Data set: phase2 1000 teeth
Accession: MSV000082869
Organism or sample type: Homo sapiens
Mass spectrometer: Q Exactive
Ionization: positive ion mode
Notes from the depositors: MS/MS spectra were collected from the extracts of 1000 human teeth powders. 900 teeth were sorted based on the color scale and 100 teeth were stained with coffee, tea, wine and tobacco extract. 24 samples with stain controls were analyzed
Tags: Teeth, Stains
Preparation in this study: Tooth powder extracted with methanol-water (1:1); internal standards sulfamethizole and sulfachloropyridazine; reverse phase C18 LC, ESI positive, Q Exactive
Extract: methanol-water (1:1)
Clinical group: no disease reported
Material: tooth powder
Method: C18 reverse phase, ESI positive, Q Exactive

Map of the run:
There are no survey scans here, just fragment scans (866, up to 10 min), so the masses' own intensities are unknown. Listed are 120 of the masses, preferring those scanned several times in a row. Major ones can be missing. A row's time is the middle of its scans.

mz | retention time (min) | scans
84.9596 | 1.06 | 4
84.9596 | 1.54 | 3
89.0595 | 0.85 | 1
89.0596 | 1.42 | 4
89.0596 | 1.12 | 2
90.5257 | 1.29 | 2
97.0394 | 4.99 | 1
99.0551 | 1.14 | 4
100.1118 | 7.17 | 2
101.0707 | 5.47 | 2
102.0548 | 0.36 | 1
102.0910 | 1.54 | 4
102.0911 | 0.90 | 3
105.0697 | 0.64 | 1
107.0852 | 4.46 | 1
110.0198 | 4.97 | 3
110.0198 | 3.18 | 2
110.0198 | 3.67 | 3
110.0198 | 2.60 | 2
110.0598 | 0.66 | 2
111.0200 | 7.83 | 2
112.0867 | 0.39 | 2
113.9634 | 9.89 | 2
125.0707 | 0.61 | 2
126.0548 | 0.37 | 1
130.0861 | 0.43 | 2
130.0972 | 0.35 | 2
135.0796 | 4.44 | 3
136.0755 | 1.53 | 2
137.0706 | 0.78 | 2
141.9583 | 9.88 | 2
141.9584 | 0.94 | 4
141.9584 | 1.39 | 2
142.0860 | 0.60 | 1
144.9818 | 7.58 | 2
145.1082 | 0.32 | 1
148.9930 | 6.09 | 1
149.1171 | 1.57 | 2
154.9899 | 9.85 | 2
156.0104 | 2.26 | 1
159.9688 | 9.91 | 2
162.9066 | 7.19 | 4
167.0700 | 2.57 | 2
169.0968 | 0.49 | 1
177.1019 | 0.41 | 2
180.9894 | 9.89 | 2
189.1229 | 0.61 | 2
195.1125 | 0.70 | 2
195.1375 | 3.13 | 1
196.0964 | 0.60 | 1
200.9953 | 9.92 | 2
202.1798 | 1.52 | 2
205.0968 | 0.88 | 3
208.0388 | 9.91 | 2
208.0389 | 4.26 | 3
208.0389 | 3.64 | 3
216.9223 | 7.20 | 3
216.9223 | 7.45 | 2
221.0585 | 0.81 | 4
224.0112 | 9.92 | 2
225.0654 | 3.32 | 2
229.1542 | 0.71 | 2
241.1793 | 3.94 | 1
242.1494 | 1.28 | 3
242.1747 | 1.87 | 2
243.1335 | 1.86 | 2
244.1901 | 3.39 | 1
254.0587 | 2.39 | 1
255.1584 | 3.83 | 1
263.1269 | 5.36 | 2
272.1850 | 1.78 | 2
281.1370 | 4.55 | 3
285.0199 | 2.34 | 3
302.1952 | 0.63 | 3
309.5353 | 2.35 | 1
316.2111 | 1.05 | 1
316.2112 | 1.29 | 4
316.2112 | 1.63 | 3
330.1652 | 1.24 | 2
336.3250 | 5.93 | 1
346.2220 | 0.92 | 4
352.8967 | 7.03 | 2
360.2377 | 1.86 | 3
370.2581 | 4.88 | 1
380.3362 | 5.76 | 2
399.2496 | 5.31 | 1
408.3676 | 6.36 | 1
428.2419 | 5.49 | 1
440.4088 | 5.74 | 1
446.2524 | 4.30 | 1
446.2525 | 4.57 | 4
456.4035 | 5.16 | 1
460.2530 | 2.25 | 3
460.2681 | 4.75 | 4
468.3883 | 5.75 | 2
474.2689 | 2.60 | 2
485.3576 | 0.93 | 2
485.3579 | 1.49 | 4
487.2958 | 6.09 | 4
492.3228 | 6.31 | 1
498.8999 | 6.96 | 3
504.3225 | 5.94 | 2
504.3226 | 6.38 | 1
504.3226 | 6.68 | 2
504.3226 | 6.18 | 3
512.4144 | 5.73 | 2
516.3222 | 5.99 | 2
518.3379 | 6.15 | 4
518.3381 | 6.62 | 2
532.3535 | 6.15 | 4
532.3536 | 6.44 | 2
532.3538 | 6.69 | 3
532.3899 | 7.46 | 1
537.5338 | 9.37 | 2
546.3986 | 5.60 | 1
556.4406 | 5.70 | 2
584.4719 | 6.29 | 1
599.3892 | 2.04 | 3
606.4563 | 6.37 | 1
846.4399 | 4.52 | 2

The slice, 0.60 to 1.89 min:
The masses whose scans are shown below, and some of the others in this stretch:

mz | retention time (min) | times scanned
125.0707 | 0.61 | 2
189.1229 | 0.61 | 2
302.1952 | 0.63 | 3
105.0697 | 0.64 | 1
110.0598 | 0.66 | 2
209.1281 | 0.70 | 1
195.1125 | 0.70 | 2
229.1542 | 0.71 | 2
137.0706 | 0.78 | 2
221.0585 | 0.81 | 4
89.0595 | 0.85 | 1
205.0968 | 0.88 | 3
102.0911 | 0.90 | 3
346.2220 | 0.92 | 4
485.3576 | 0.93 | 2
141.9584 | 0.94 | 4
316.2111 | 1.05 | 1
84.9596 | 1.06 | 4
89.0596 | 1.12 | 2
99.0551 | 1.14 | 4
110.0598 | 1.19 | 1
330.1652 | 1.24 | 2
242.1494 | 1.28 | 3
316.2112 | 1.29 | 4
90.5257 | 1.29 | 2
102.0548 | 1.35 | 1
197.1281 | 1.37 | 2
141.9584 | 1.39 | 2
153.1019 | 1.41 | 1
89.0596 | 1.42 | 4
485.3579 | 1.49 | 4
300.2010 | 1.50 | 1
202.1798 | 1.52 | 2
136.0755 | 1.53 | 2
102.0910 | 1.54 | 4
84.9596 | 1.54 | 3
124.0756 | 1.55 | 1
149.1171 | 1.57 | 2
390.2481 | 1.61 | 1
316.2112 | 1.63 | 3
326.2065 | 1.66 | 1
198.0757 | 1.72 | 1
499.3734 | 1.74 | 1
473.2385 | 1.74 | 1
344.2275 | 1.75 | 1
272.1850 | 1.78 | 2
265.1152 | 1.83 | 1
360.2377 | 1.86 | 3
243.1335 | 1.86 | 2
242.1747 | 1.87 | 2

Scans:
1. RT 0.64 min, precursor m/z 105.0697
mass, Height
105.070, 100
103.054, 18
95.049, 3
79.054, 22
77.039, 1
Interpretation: The ion is C8H9+. May be an in-source fragment. Estimated probability 1.00.
Peak formulas, by exact mass: m/z 79.054 C6H7+; m/z 105.070 precursor

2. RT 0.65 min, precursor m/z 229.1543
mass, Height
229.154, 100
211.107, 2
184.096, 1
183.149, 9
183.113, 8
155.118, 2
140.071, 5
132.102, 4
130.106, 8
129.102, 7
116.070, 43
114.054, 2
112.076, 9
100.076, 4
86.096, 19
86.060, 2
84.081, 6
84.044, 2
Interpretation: Likely formula C11H20N2O3 ([M+H]+, ion C11H21N2O3+). Estimated probability 0.96. Likely class: Carboxylic acids and derivatives.
Peak formulas, by exact mass: m/z 84.044 C4H6NO+; m/z 84.081 C5H10N+; m/z 86.060 C4H8NO+; m/z 86.096 C5H12N+; m/z 100.076 C5H10NO+; m/z 112.076 C6H10NO+; m/z 116.070 C5H10NO2+; m/z 129.102 C6H13N2O+; m/z 132.102 C6H14NO2+; m/z 140.071 C7H10NO2+; m/z 155.118 C8H15N2O+; m/z 183.113 C9H15N2O2+; m/z 183.149 C10H19N2O+; m/z 229.154 precursor
Possible structures for C11H20N2O3 [M+H]+ (probability): Leucylproline, CC(C)CC(N)C(=O)N1CCCC1C(=O)O, p=5%; Pro-ile, CCC(C)C(NC(=O)C1CCCN1)C(=O)O, p=4%; H-Ile-Pro-OH, CCC(C)C(N)C(=O)N1CCCC1C(=O)O, p=4%; other, p=87%

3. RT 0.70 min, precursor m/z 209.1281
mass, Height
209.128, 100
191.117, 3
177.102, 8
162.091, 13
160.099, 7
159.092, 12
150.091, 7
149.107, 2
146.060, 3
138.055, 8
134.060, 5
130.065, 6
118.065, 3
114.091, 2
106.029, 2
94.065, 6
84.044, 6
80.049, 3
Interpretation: Tentative composition C11H17N2O2+. Estimated probability 0.88.
Peak formulas, by exact mass: m/z 80.049 C5H6N+; m/z 84.044 C4H6NO+; m/z 94.065 C6H8N+; m/z 106.029 C6H4NO+; m/z 114.091 C6H12NO+; m/z 118.065 C8H8N+; m/z 130.065 C9H8N+; m/z 134.060 C8H8NO+; m/z 138.055 C7H8NO2+; m/z 146.060 C9H8NO+; m/z 149.107 C9H13N2+; m/z 150.091 C9H12NO+; m/z 159.092 C10H11N2+; m/z 160.099 C10H12N2+•; m/z 162.091 C10H12NO+; m/z 177.102 C10H13N2O+; m/z 191.117 C11H15N2O+; m/z 209.128 precursor

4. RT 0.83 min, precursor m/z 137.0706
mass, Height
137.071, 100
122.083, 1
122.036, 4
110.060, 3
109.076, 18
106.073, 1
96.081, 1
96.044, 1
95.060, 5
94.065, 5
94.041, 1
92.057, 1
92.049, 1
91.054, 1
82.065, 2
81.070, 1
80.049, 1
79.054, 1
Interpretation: The ion is C7H9N2O+. Estimated probability 1.00.
Peak formulas, by exact mass: m/z 80.049 C5H6N+; m/z 82.065 C5H8N+; m/z 94.065 C6H8N+; m/z 95.060 C5H7N2+; m/z 96.044 C5H6NO+; m/z 109.076 C6H9N2+; m/z 110.060 C6H8NO+; m/z 137.071 precursor

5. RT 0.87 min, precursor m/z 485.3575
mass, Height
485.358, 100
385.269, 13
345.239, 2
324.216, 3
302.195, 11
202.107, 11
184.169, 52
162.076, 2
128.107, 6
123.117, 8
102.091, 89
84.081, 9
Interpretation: Likely formula C26H48N2O6 ([M+H]+, ion C26H49N2O6+). Estimated probability 0.98. Likely class: Piperidines.
Peak formulas, by exact mass: m/z 84.081 C5H10N+; m/z 102.091 C5H12NO+; m/z 123.117 C9H15+; m/z 128.107 C7H14NO+; m/z 184.169 C11H22NO+; m/z 202.107 C9H16NO4+; m/z 302.195 C15H28NO5+; m/z 385.269 C20H37N2O5+; m/z 485.358 precursor
Possible structures for C26H48N2O6 [M+H]+ (probability): CC1(C)CC(OC(=O)CCC(=O)OC2CC(C)(C)N(CCO)C(C)(C)C2)CC(C)(C)N1CCO, p=49%; CCON1C(C)(C)CC(OC(=O)CCC(=O)OC2CC(C)(C)N(OCC)C(C)(C)C2)CC1(C)C, p=5%; other, p=46%

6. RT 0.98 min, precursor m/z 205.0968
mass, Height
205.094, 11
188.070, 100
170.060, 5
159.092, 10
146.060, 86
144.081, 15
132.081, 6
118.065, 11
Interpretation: Level 2: Tryptophan | C11H12N2O2 | [M+H]+ | NC(Cc1c[nH]c2ccccc12)C(=O)O Ambiguous: O=C(O)CNCc1c[nH]c2ccccc12 fits too.
Peak formulas, by exact mass: m/z 118.065 C8H8N+; m/z 132.081 C9H10N+; m/z 144.081 C10H10N+; m/z 146.060 C9H8NO+; m/z 159.092 C10H11N2+; m/z 170.060 C11H8NO+; m/z 188.070 C11H10NO2+

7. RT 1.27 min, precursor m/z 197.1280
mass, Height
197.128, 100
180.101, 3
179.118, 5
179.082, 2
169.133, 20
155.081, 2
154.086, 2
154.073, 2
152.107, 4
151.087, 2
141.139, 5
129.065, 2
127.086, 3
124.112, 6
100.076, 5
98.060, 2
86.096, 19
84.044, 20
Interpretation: The ion is C10H17N2O2+. Estimated probability 1.00.
Peak formulas, by exact mass: m/z 84.044 C4H6NO+; m/z 86.096 C5H12N+; m/z 98.060 C5H8NO+; m/z 100.076 C5H10NO+; m/z 124.112 C8H14N+; m/z 127.086 C6H11N2O+; m/z 129.065 C5H9N2O2+; m/z 141.139 C8H17N2+; m/z 151.087 C8H11N2O+; m/z 152.107 C9H14NO+; m/z 154.073 C7H10N2O2+•; m/z 154.086 C8H12NO2+; m/z 155.081 C7H11N2O2+; m/z 169.133 C9H17N2O+; m/z 179.118 C10H15N2O+; m/z 180.101 C10H14NO2+; m/z 197.128 precursor

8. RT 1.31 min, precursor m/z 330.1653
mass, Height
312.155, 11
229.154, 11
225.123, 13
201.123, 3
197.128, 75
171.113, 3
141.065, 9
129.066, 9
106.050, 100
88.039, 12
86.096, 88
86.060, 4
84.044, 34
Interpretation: The ion is C14H24N3O6+. Estimated probability 1.00. Likely class: Carboxylic acids and derivatives.
Peak formulas, by exact mass: m/z 84.044 C4H6NO+; m/z 86.096 C5H12N+; m/z 88.039 C3H6NO2+; m/z 106.050 C3H8NO3+; m/z 129.066 C5H9N2O2+; m/z 141.065 C6H9N2O2+; m/z 197.128 C10H17N2O2+; m/z 225.123 C11H17N2O3+; m/z 229.154 C11H21N2O3+; m/z 312.155 C14H22N3O5+
Possible structures (probability): Glu-Leu-Ser, CC(C)CC(NC(=O)C(N)CCC(=O)O)C(=O)NC(CO)C(=O)O as [M+H-H2O]+, p=12%; CC(C)CC(NC(=O)C1CCC(=O)N1)C(=O)NC(CO)C(=O)O as [M+H]+ (in silico), p=7%; Glu-Ile-Ser, CCC(C)C(NC(=O)C(N)CCC(=O)O)C(=O)NC(CO)C(=O)O as [M+H-H2O]+, p=4%; other, p=77%

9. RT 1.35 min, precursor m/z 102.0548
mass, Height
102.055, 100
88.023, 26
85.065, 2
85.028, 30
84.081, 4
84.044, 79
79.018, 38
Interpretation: Likely formula C4H7NO2 ([M+H]+, ion C4H8NO2+). Estimated probability 0.99.
Peak formulas, by exact mass: m/z 84.044 C4H6NO+; m/z 85.028 C4H5O2+; m/z 102.055 precursor
Possible structures (probability): .gamma.-Amino-.beta.-hydroxybutyric acid, NCC(O)CC(=O)O as [M+H-H2O]+, p=19%; 4-aminobut-2-enoic acid, NCC=CC(=O)O as [M+H]+, p=4%; 3-iminobutanoic acid, CC(=N)CC(=O)O as [M+H]+, p=3%; other, p=74%

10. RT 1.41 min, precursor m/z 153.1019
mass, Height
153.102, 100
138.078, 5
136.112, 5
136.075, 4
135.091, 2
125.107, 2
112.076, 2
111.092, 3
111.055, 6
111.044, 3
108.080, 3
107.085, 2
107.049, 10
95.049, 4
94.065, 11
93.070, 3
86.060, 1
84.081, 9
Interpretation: The ion is C8H13N2O+. Estimated probability 1.00.
Peak formulas, by exact mass: m/z 84.081 C5H10N+; m/z 86.060 C4H8NO+; m/z 93.070 C7H9+; m/z 94.065 C6H8N+; m/z 95.049 C6H7O+; m/z 107.049 C7H7O+; m/z 108.080 C7H10N+; m/z 111.055 C5H7N2O+; m/z 111.092 C6H11N2+; m/z 112.076 C6H10NO+; m/z 125.107 C7H13N2+; m/z 135.091 C8H11N2+; m/z 136.075 C8H10NO+; m/z 138.078 C7H10N2O+•; m/z 153.102 precursor

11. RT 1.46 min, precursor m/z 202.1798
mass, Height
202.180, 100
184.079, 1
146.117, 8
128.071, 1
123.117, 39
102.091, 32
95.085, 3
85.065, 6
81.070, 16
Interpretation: Level 3: C11H23NO2 | [M+H]+ | 4-Hydroxy-1-(2-hydroxyethyl)-2,2,6,6-tetramethylpiperidine or isomer | CC1(C)CC(O)CC(C)(C)N1CCO.
Peak formulas, by exact mass: m/z 81.070 C6H9+; m/z 85.065 C5H9O+; m/z 102.091 C5H12NO+; m/z 123.117 C9H15+; m/z 146.117 C7H16NO2+; m/z 202.180 precursor

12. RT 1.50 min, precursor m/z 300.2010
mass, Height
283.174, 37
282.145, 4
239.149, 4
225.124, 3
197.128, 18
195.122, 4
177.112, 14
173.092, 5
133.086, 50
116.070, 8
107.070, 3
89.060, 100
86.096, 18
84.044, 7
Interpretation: C12H26O7, seen as [M+NH4]+; assigned to Hexaethylene glycol, OCCOCCOCCOCCOCCOCCO. Estimated probability 0.92.
Peak formulas, by exact mass: m/z 89.060 C4H9O2+ from *CCOCCO; m/z 133.086 C6H13O3+ from *CCOCCOCCO; m/z 283.174 C12H27O7+
Possible structures for C12H26O7 [M+NH4]+ (probability): Hexaethylene glycol, OCCOCCOCCOCCOCCOCCO, p=92%; other, p=8%

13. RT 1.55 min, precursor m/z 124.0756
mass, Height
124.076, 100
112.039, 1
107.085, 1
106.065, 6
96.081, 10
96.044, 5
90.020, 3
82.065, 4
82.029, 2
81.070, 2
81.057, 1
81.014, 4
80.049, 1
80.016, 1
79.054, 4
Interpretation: The ion is C7H10NO+. Estimated probability 0.99.
Peak formulas, by exact mass: m/z 79.054 C6H7+; m/z 80.049 C5H6N+; m/z 81.070 C6H9+; m/z 82.029 C4H4NO+; m/z 82.065 C5H8N+; m/z 96.044 C5H6NO+; m/z 96.081 C6H10N+; m/z 106.065 C7H8N+; m/z 124.076 precursor

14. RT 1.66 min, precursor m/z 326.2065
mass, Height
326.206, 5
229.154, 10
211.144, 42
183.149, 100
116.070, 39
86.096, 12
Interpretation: Likely formula C16H27N3O4 ([M+H]+, ion C16H28N3O4+). Estimated probability 1.00.
Peak formulas, by exact mass: m/z 86.096 C5H12N+; m/z 116.070 C5H10NO2+; m/z 183.149 C10H19N2O+; m/z 211.144 C11H19N2O2+; m/z 229.154 C11H21N2O3+; m/z 326.206 precursor
Possible structures for C16H27N3O4 [M+H]+ (probability): Pro-Ile-Pro, CCC(C)C(NC(=O)C1CCCN1)C(=O)N1CCCC1C(=O)O, p=47%; Pro-Leu-Pro, CC(C)CC(NC(=O)C1CCCN1)C(=O)N1CCCC1C(=O)O, p=14%; other, p=39%

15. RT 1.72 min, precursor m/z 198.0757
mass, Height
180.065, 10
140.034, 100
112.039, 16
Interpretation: Likely formula C9H11NO4 ([M+H]+, ion C9H12NO4+). Estimated probability 1.00. Likely class: Pyridines and derivatives.
Peak formulas, by exact mass: m/z 112.039 C5H6NO2+; m/z 140.034 C6H6NO3+; m/z 180.065 C9H10NO3+
Possible structures for C9H11NO4 [M+H]+ (probability): O=C(OCCCO)c1cccnc1O (in silico), p=17%; other, p=83%

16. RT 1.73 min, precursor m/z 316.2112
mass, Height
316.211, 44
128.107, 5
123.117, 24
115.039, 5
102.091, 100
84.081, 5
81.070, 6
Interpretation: Likely formula C16H29NO5 ([M+H]+, ion C16H30NO5+). Estimated probability 0.91.
Peak formulas, by exact mass: m/z 81.070 C6H9+; m/z 84.081 C5H10N+; m/z 102.091 C5H12NO+; m/z 115.039 C5H7O3+; m/z 123.117 C9H15+; m/z 128.107 C7H14NO+; m/z 316.211 precursor
Possible structures for C16H29NO5 [M+H]+ (probability): COC(=O)CCC(=O)OCCN1C(C)(C)CC(O)CC1(C)C, p=11%; CC1(C)CC(OC(=O)CCCC(=O)O)CC(C)(C)N1CCO (in silico), p=3%; COC(=O)CCC(=O)OC1CC(C)(C)N(CCO)C(C)(C)C1 (in silico), p=3%; other, p=83%

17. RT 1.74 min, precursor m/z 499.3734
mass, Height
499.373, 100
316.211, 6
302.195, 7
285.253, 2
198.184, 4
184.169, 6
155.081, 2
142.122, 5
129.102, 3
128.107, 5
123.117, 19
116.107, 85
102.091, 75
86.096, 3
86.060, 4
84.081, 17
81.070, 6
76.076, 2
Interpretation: Likely formula C27H50N2O6 ([M+H]+, ion C27H51N2O6+). Estimated probability 0.96.
Peak formulas, by exact mass: m/z 81.070 C6H9+; m/z 84.081 C5H10N+; m/z 86.060 C4H8NO+; m/z 102.091 C5H12NO+; m/z 116.107 C6H14NO+; m/z 123.117 C9H15+; m/z 128.107 C7H14NO+; m/z 142.122 C8H16NO+; m/z 184.169 C11H22NO+; m/z 198.184 C12H24NO+; m/z 302.195 C15H28NO5+; m/z 316.211 C16H30NO5+; m/z 499.373 precursor

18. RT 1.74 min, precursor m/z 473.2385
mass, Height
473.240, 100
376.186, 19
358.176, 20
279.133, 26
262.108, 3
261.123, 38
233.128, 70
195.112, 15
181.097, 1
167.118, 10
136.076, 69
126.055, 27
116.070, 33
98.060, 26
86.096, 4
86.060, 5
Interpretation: Likely formula C24H32N4O6 ([M+H]+, ion C24H33N4O6+). Estimated probability 0.99. Likely class: Polypeptides.
Peak formulas, by exact mass: m/z 86.060 C4H8NO+; m/z 86.096 C5H12N+; m/z 98.060 C5H8NO+; m/z 116.070 C5H10NO2+; m/z 126.055 C6H8NO2+; m/z 136.076 C8H10NO+; m/z 167.118 C9H15N2O+; m/z 195.112 C10H15N2O2+; m/z 233.128 C13H17N2O2+; m/z 261.123 C14H17N2O3+; m/z 279.133 C14H19N2O4+; m/z 358.176 C19H24N3O4+; m/z 376.186 C19H26N3O5+; m/z 473.240 precursor
Possible structures for C24H32N4O6 [M+H]+ (probability): O=C(O)C1CCCN1C(=O)C(Cc1ccc(O)cc1)NC(=O)C1CCCN1C(=O)C1CCCN1 (in silico), p=23%; other, p=77%

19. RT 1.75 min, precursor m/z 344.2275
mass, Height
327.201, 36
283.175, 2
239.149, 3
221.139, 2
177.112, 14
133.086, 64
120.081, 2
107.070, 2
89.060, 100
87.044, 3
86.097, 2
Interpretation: C14H30O8, seen as [M+NH4]+; assigned to heptaethylene glycol, OCCOCCOCCOCCOCCOCCOCCO. Estimated probability 0.96. Likely class: Organooxygen compounds.
Peak formulas, by exact mass: m/z 89.060 C4H9O2+ from *CCOCCO; m/z 133.086 C6H13O3+ from *CCOCCOCCO; m/z 177.112 C8H17O4+ from *CCOCCOCCOCCO; m/z 327.201 C14H31O8+
Possible structures for C14H30O8 [M+NH4]+ (probability): heptaethylene glycol, OCCOCCOCCOCCOCCOCCOCCO, p=96%; other, p=4%

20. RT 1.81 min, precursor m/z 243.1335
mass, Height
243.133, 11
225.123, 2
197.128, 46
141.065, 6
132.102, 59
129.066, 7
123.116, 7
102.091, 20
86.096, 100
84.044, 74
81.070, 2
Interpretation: The ion is C11H19N2O4+. Estimated probability 1.00. Likely class: Carboxylic acids and derivatives.
Peak formulas, by exact mass: m/z 84.044 C4H6NO+; m/z 86.096 C5H12N+; m/z 102.091 C5H12NO+; m/z 123.116 C9H15+; m/z 129.066 C5H9N2O2+; m/z 132.102 C6H14NO2+; m/z 141.065 C6H9N2O2+; m/z 197.128 C10H17N2O2+; m/z 243.133 precursor
Possible structures (probability): Pyroglutamylleucine, CC(C)CC(NC(=O)C1CCC(=O)N1)C(=O)O as [M+H]+, p=22%; CC(C)CC1NC(=O)C(CCC(=O)O)NC1=O as [M+H]+, p=11%; Glu-Leu, CC(C)CC(NC(=O)C(N)CCC(=O)O)C(=O)O as [M+H-H2O]+, p=6%; PyroglutamylIsoleucine, CCC(C)C(NC(=O)C1CCC(=O)N1)C(=O)O as [M+H]+, p=4%; other, p=57%

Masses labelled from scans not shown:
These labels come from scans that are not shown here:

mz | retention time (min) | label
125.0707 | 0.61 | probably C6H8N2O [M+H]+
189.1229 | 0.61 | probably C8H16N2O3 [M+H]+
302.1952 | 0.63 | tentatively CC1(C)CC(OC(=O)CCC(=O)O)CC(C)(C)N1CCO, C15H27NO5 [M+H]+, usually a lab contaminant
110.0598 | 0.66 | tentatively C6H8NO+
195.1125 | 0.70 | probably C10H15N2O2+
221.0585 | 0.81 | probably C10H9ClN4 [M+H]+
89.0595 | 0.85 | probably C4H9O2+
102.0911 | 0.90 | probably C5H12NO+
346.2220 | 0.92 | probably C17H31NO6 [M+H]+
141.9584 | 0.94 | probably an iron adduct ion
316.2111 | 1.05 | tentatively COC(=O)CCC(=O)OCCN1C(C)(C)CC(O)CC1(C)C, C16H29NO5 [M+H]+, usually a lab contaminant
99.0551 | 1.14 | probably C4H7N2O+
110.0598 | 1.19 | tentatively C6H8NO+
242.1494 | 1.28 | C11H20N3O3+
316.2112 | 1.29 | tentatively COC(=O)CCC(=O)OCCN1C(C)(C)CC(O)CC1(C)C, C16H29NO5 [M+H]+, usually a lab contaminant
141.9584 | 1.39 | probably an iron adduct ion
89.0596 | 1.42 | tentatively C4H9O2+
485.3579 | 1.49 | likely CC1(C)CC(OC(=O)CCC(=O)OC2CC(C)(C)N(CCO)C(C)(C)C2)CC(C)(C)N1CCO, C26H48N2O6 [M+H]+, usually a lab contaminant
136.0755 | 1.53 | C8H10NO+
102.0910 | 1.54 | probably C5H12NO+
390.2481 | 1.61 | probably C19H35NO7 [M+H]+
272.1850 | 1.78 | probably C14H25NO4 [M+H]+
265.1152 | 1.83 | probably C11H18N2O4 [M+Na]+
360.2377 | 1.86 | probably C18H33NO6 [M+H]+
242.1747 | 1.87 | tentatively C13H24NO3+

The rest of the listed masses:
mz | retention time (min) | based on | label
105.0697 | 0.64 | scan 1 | C8H9+
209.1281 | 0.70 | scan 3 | tentatively C11H17N2O2+
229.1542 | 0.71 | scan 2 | probably C11H20N2O3 [M+H]+
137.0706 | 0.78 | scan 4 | C7H9N2O+
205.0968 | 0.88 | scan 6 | putatively Tryptophan or an isomer, C11H12N2O2 [M+H]+
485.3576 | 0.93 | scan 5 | probably C26H48N2O6 [M+H]+
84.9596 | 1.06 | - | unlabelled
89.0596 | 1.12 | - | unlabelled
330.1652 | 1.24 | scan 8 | C14H24N3O6+
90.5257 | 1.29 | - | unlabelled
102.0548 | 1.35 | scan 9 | probably C4H7NO2 [M+H]+
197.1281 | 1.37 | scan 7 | C10H17N2O2+
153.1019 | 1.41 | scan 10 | C8H13N2O+
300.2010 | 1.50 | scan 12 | Hexaethylene glycol, C12H26O7 [M+NH4]+, usually a lab contaminant
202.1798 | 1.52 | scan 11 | tentatively 4-Hydroxy-1-(2-hydroxyethyl)-2,2,6,6-tetramethylpiperidine or an isomer, C11H23NO2 [M+H]+, usually a lab contaminant
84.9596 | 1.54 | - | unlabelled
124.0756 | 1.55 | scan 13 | C7H10NO+
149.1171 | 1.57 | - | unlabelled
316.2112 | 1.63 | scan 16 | probably C16H29NO5 [M+H]+
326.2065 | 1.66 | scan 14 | probably C16H27N3O4 [M+H]+
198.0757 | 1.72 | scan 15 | probably C9H11NO4 [M+H]+
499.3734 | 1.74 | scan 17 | probably C27H50N2O6 [M+H]+
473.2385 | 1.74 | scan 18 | probably C24H32N4O6 [M+H]+
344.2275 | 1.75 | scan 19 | heptaethylene glycol, C14H30O8 [M+NH4]+, usually a lab contaminant
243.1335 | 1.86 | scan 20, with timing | probably [M+H]+ of the molecule that gives 265.1152 (C11H18N2O4)

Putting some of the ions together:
- At 1.83 min, 2 masses probably come from one molecule, C11H18N2O4: 265.1152 [M+Na]+ and 243.1335 [M+H]+.